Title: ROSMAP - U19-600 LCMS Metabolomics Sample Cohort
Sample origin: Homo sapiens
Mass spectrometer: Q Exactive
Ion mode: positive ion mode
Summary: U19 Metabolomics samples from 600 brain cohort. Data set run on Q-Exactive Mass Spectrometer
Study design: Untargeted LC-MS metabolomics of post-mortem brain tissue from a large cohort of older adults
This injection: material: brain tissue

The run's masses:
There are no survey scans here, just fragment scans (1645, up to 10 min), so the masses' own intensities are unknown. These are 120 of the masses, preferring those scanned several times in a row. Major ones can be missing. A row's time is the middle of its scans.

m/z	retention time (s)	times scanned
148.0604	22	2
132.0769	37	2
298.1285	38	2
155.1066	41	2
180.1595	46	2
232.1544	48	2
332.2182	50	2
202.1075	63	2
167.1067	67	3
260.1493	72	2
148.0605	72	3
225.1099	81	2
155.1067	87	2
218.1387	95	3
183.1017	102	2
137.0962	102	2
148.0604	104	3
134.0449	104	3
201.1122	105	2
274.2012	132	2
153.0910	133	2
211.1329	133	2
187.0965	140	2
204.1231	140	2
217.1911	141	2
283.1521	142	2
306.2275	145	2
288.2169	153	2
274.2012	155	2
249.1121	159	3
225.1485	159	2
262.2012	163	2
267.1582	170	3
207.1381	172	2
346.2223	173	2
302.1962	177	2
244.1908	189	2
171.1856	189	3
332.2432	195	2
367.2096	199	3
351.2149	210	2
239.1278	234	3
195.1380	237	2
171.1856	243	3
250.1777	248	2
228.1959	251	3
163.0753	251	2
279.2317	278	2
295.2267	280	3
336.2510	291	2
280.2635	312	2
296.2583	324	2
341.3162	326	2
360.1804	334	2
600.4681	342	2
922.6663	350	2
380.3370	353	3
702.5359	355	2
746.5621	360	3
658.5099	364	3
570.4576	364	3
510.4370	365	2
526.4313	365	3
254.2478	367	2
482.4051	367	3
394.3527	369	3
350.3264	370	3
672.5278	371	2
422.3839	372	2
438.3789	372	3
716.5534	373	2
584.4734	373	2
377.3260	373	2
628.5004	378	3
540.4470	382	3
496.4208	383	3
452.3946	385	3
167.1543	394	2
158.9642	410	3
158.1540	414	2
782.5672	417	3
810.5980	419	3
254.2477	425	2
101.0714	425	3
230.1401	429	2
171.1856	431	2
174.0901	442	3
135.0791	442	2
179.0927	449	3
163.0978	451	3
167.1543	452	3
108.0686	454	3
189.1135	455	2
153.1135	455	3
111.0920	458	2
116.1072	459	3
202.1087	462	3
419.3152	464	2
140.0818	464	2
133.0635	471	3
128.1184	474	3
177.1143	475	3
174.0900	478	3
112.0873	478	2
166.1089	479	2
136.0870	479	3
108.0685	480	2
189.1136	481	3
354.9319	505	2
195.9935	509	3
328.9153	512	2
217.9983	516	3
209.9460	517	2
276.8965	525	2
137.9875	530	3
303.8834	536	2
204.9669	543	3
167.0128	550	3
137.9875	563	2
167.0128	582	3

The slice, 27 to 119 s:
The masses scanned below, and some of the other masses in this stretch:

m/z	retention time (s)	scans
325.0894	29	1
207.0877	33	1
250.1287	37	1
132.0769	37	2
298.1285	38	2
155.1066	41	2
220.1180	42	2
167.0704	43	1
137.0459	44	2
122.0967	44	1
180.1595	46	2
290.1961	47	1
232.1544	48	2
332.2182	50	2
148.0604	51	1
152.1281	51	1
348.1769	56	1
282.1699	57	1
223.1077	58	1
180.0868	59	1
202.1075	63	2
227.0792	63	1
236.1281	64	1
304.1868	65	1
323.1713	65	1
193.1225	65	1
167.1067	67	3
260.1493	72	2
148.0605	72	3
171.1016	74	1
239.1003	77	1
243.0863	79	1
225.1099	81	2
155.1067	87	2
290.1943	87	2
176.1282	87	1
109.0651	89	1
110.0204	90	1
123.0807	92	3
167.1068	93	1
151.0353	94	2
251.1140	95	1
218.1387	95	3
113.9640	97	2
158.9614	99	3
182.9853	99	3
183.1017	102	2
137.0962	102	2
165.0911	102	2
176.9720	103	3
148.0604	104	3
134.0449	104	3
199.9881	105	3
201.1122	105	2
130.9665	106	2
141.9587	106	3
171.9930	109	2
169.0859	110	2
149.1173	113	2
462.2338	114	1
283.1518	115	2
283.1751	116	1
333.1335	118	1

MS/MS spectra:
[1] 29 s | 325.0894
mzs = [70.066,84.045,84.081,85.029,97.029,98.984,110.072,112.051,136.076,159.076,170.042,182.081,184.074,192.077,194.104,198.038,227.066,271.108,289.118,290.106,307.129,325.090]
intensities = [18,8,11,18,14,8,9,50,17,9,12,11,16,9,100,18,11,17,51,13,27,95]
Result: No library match. Formula: undetermined. Fragments with one fitting formula: 112.051 C4H6N3O+, 110.072 C5H8N3+, 97.029 C5H5O2+, 85.029 C4H5O2+, 84.081 C5H10N+.

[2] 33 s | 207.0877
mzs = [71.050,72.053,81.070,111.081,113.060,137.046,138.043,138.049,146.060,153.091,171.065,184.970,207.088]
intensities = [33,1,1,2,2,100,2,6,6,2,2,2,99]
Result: Peaks explained: 137.046 C5H5N4O+, 71.050 C4H7O+. Tentative composition C9H11N4O2+.

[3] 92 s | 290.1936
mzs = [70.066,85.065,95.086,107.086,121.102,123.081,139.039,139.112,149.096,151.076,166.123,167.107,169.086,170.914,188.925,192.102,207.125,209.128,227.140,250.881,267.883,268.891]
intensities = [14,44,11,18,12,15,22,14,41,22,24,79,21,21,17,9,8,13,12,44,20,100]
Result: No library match. Formula: undetermined. Fragments with one fitting formula: 121.102 C9H13+, 107.086 C8H11+, 95.086 C7H11+, 85.065 C5H9O+.

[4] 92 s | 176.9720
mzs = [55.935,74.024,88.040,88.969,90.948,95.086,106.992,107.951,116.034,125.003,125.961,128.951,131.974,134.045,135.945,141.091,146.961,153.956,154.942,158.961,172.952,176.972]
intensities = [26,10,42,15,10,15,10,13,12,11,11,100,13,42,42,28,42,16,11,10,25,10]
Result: Likely inorganic or metal-containing ion.

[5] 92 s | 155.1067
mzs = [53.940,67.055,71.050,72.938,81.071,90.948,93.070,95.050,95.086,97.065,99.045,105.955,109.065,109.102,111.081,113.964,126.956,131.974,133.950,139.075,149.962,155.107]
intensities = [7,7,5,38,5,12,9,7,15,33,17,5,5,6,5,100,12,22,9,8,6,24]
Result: Peaks explained: 99.045 C5H7O2+, 97.065 C6H9O+, 95.086 C7H11+, 93.070 C7H9+. Likely formula C9H14O2 ([M+H]+, ion C9H15O2+). Much of the strong signal is not assigned to this ion.

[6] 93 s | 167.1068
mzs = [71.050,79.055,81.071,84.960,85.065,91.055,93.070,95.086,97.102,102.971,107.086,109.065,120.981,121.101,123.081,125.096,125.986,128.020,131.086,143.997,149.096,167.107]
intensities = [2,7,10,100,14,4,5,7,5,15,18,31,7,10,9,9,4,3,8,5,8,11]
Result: Assigned product ions: 123.081 C8H11O+, 121.101 C9H13+, 109.065 C7H9O+, 107.086 C8H11+, 85.065 C5H9O+, 81.071 C6H9+. Likely formula C10H14O2 ([M+H]+, ion C10H15O2+). Much of the strong signal is not assigned to this ion.

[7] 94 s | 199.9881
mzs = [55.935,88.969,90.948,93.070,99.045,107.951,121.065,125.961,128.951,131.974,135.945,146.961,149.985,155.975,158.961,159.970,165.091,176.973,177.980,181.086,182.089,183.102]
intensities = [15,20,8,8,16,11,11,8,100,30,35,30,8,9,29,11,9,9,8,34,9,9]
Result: Likely inorganic or metal-containing ion.

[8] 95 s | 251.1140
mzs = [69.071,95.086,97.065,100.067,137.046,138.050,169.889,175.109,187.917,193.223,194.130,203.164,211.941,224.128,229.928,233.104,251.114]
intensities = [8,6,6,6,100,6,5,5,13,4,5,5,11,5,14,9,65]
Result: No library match. Ranked ion formulas (unconfirmed): C11H15N4O3+, score 0.75. If right, neutral C11H14N4O3, [M+H]+. If C11H15N4O3+: peaks explained: 233.104 C11H13N4O2+, 137.046 C5H5N4O+, 97.065 C6H9O+, 95.086 C7H11+, 69.071 C5H9+.

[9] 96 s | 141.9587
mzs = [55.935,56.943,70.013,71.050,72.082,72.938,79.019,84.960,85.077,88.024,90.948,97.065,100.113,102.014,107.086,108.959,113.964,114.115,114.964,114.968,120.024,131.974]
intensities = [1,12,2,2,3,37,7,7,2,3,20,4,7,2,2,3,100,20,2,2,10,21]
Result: Likely inorganic or metal-containing ion.

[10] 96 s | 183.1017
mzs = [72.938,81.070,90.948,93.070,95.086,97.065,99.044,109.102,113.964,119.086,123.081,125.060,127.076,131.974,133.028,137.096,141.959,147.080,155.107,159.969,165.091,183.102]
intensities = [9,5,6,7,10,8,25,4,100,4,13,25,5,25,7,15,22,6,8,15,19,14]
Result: Assigned product ions: 165.091 C10H13O2+, 125.060 C7H9O2+, 99.044 C5H7O2+. Likely formula C10H14O3 ([M+H]+, ion C10H15O3+). Much of the strong signal is not assigned to this ion.

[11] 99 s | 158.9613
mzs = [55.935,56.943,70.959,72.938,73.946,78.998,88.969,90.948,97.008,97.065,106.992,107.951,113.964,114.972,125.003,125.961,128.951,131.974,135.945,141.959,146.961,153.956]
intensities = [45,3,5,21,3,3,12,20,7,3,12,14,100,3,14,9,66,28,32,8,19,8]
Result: Likely salt cluster ion.

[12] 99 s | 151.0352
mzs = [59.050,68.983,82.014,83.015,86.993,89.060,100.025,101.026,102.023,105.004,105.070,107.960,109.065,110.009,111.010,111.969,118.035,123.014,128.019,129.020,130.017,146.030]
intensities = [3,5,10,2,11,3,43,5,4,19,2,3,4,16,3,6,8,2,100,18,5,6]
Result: Probably not a sample metabolite as such: magnesium adduct ion, MgC5H7N2O2+.

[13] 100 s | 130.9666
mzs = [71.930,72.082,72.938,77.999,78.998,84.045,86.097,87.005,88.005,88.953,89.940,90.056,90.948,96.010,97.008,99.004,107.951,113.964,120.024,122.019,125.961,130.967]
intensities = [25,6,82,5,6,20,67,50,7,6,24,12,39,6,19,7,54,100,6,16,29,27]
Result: Probably not a sample metabolite as such: iron adduct ion, FeC2H5NO2+.

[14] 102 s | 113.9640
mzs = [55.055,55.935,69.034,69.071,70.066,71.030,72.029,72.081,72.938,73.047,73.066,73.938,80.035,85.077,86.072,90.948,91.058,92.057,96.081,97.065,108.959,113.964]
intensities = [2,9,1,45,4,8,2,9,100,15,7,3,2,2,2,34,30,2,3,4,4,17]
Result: Probably not a sample metabolite as such: iron adduct ion, FeC2H4NO+.

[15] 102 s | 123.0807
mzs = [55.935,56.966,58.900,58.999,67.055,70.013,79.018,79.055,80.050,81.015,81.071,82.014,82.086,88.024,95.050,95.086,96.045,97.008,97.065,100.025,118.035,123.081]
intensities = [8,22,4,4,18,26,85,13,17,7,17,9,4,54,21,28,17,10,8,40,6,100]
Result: Assigned product ions: 95.086 C7H11+, 79.018 C5H3O+. Likely formula C8H10O ([M+H]+, ion C8H11O+).

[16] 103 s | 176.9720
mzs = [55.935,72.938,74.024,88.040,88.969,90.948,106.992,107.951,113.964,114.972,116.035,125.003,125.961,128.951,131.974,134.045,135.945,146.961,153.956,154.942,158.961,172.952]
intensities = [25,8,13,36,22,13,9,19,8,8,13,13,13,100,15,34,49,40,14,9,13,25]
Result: Likely inorganic or metal-containing ion.

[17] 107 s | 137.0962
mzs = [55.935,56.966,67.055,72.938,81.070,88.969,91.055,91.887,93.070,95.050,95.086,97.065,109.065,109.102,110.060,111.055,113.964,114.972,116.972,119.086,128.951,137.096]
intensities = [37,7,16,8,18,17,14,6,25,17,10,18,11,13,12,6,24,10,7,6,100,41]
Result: Assigned ions: 97.065 C6H9O+, 95.050 C6H7O+, 93.070 C7H9+, 81.070 C6H9+. Likely formula C9H12O ([M+H]+, ion C9H13O+).

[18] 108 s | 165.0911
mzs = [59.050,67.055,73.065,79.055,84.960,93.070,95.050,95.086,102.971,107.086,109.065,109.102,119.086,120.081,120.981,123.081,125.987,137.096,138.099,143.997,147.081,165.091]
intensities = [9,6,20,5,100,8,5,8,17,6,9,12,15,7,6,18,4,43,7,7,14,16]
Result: Elutes with scan 10, and together they fit one molecule, C10H14O3, as [M+H]+ there and [M+H-H2O]+ here. That would make the ion C10H13O2+.

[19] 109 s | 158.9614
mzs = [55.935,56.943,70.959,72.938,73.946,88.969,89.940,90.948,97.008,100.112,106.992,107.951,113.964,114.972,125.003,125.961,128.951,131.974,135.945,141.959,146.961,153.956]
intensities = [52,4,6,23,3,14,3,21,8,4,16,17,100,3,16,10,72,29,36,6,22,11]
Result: Likely salt cluster ion.

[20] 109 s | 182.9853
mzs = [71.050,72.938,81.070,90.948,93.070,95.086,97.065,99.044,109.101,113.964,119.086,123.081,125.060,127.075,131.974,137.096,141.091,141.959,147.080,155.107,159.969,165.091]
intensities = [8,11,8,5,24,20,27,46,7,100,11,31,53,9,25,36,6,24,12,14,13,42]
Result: Probably not a sample metabolite as such: iron adduct ion, FeC5H7N2O2+.

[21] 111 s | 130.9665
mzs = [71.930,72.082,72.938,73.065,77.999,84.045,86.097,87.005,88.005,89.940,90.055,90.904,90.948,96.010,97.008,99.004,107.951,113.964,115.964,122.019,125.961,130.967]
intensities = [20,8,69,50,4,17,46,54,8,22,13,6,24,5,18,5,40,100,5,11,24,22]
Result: Probably not a sample metabolite as such: iron adduct ion, FeC2H5NO2+.

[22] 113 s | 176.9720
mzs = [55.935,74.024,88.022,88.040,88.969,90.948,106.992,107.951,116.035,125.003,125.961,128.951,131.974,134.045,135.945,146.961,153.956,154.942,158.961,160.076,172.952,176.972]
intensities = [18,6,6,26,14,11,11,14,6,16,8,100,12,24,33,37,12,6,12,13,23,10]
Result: Likely inorganic or metal-containing ion.

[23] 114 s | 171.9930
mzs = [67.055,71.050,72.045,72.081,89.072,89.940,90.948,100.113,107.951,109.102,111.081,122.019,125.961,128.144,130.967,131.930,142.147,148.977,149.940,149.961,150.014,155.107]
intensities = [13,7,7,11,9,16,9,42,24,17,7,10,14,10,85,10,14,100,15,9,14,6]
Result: Likely inorganic or metal-containing ion.

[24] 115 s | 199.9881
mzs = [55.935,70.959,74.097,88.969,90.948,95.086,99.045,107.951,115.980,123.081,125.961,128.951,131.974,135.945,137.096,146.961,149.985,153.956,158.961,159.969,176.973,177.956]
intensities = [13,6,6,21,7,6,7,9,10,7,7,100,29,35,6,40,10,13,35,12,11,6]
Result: Likely inorganic or metal-containing ion.

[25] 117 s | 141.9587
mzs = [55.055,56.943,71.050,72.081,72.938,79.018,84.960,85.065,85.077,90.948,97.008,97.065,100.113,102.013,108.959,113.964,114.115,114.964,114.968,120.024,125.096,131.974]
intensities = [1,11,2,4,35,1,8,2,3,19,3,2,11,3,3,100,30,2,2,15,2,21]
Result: Likely inorganic or metal-containing ion.

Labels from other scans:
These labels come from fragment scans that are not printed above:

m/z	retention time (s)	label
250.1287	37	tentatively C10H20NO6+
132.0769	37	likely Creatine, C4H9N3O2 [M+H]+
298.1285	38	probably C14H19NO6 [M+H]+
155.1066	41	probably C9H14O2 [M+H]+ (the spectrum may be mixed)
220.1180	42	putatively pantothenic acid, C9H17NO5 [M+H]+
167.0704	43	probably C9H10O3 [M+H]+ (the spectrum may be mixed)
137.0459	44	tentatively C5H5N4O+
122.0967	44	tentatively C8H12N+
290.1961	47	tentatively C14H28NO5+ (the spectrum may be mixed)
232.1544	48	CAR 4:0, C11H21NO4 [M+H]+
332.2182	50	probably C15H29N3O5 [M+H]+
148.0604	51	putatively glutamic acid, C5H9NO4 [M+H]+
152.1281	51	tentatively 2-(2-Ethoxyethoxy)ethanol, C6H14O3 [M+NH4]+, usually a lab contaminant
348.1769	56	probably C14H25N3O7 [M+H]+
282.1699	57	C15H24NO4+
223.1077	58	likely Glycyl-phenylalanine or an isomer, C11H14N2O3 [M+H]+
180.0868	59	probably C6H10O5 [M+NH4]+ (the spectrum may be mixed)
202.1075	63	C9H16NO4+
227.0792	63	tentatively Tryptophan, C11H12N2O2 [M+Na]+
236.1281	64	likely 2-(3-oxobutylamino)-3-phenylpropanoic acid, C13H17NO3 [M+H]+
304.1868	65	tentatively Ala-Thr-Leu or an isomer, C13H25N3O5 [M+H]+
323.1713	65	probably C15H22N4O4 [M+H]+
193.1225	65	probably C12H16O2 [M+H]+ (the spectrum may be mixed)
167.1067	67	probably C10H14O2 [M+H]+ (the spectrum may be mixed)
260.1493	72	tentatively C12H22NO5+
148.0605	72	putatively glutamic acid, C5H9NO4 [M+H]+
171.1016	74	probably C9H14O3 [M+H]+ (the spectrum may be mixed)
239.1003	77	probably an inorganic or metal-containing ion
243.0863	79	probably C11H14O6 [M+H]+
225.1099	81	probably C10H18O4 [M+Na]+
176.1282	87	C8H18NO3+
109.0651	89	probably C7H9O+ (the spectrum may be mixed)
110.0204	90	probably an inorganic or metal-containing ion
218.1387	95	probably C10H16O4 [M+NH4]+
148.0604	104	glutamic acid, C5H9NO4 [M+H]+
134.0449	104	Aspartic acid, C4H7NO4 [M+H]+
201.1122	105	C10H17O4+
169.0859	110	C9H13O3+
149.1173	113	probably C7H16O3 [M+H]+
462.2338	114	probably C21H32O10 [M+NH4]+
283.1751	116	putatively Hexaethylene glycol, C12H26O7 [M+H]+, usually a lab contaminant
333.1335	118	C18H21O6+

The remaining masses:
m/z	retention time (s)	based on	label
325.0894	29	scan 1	unlabelled
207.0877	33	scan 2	tentatively C9H11N4O2+
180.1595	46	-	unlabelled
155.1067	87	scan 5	probably C9H14O2 [M+H]+ (the spectrum may be mixed)
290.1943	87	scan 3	unlabelled
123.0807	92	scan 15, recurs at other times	probably C8H10O [M+H]+ (perhaps background, or a peak's tail)
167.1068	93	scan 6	probably C10H14O2 [M+H]+ (the spectrum may be mixed)
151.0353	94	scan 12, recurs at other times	probably a magnesium adduct ion (perhaps background, or a peak's tail)
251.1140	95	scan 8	unlabelled
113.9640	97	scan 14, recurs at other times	probably an iron adduct ion (perhaps background, or a peak's tail)
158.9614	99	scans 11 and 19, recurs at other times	probably a salt cluster ion (perhaps background, or a peak's tail)
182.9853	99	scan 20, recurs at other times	probably an iron adduct ion (perhaps background, or a peak's tail)
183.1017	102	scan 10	probably C10H14O3 [M+H]+ (the spectrum may be mixed)
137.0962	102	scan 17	probably C9H12O [M+H]+
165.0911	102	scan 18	C10H13O2+
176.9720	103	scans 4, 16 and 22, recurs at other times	probably an inorganic or metal-containing ion (perhaps background, or a peak's tail)
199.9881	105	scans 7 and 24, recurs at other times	probably an inorganic or metal-containing ion (perhaps background, or a peak's tail)
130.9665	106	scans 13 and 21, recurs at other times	probably an iron adduct ion (perhaps background, or a peak's tail)
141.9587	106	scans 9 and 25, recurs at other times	probably an inorganic or metal-containing ion (perhaps background, or a peak's tail)
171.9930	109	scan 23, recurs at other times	probably an inorganic or metal-containing ion (perhaps background, or a peak's tail)
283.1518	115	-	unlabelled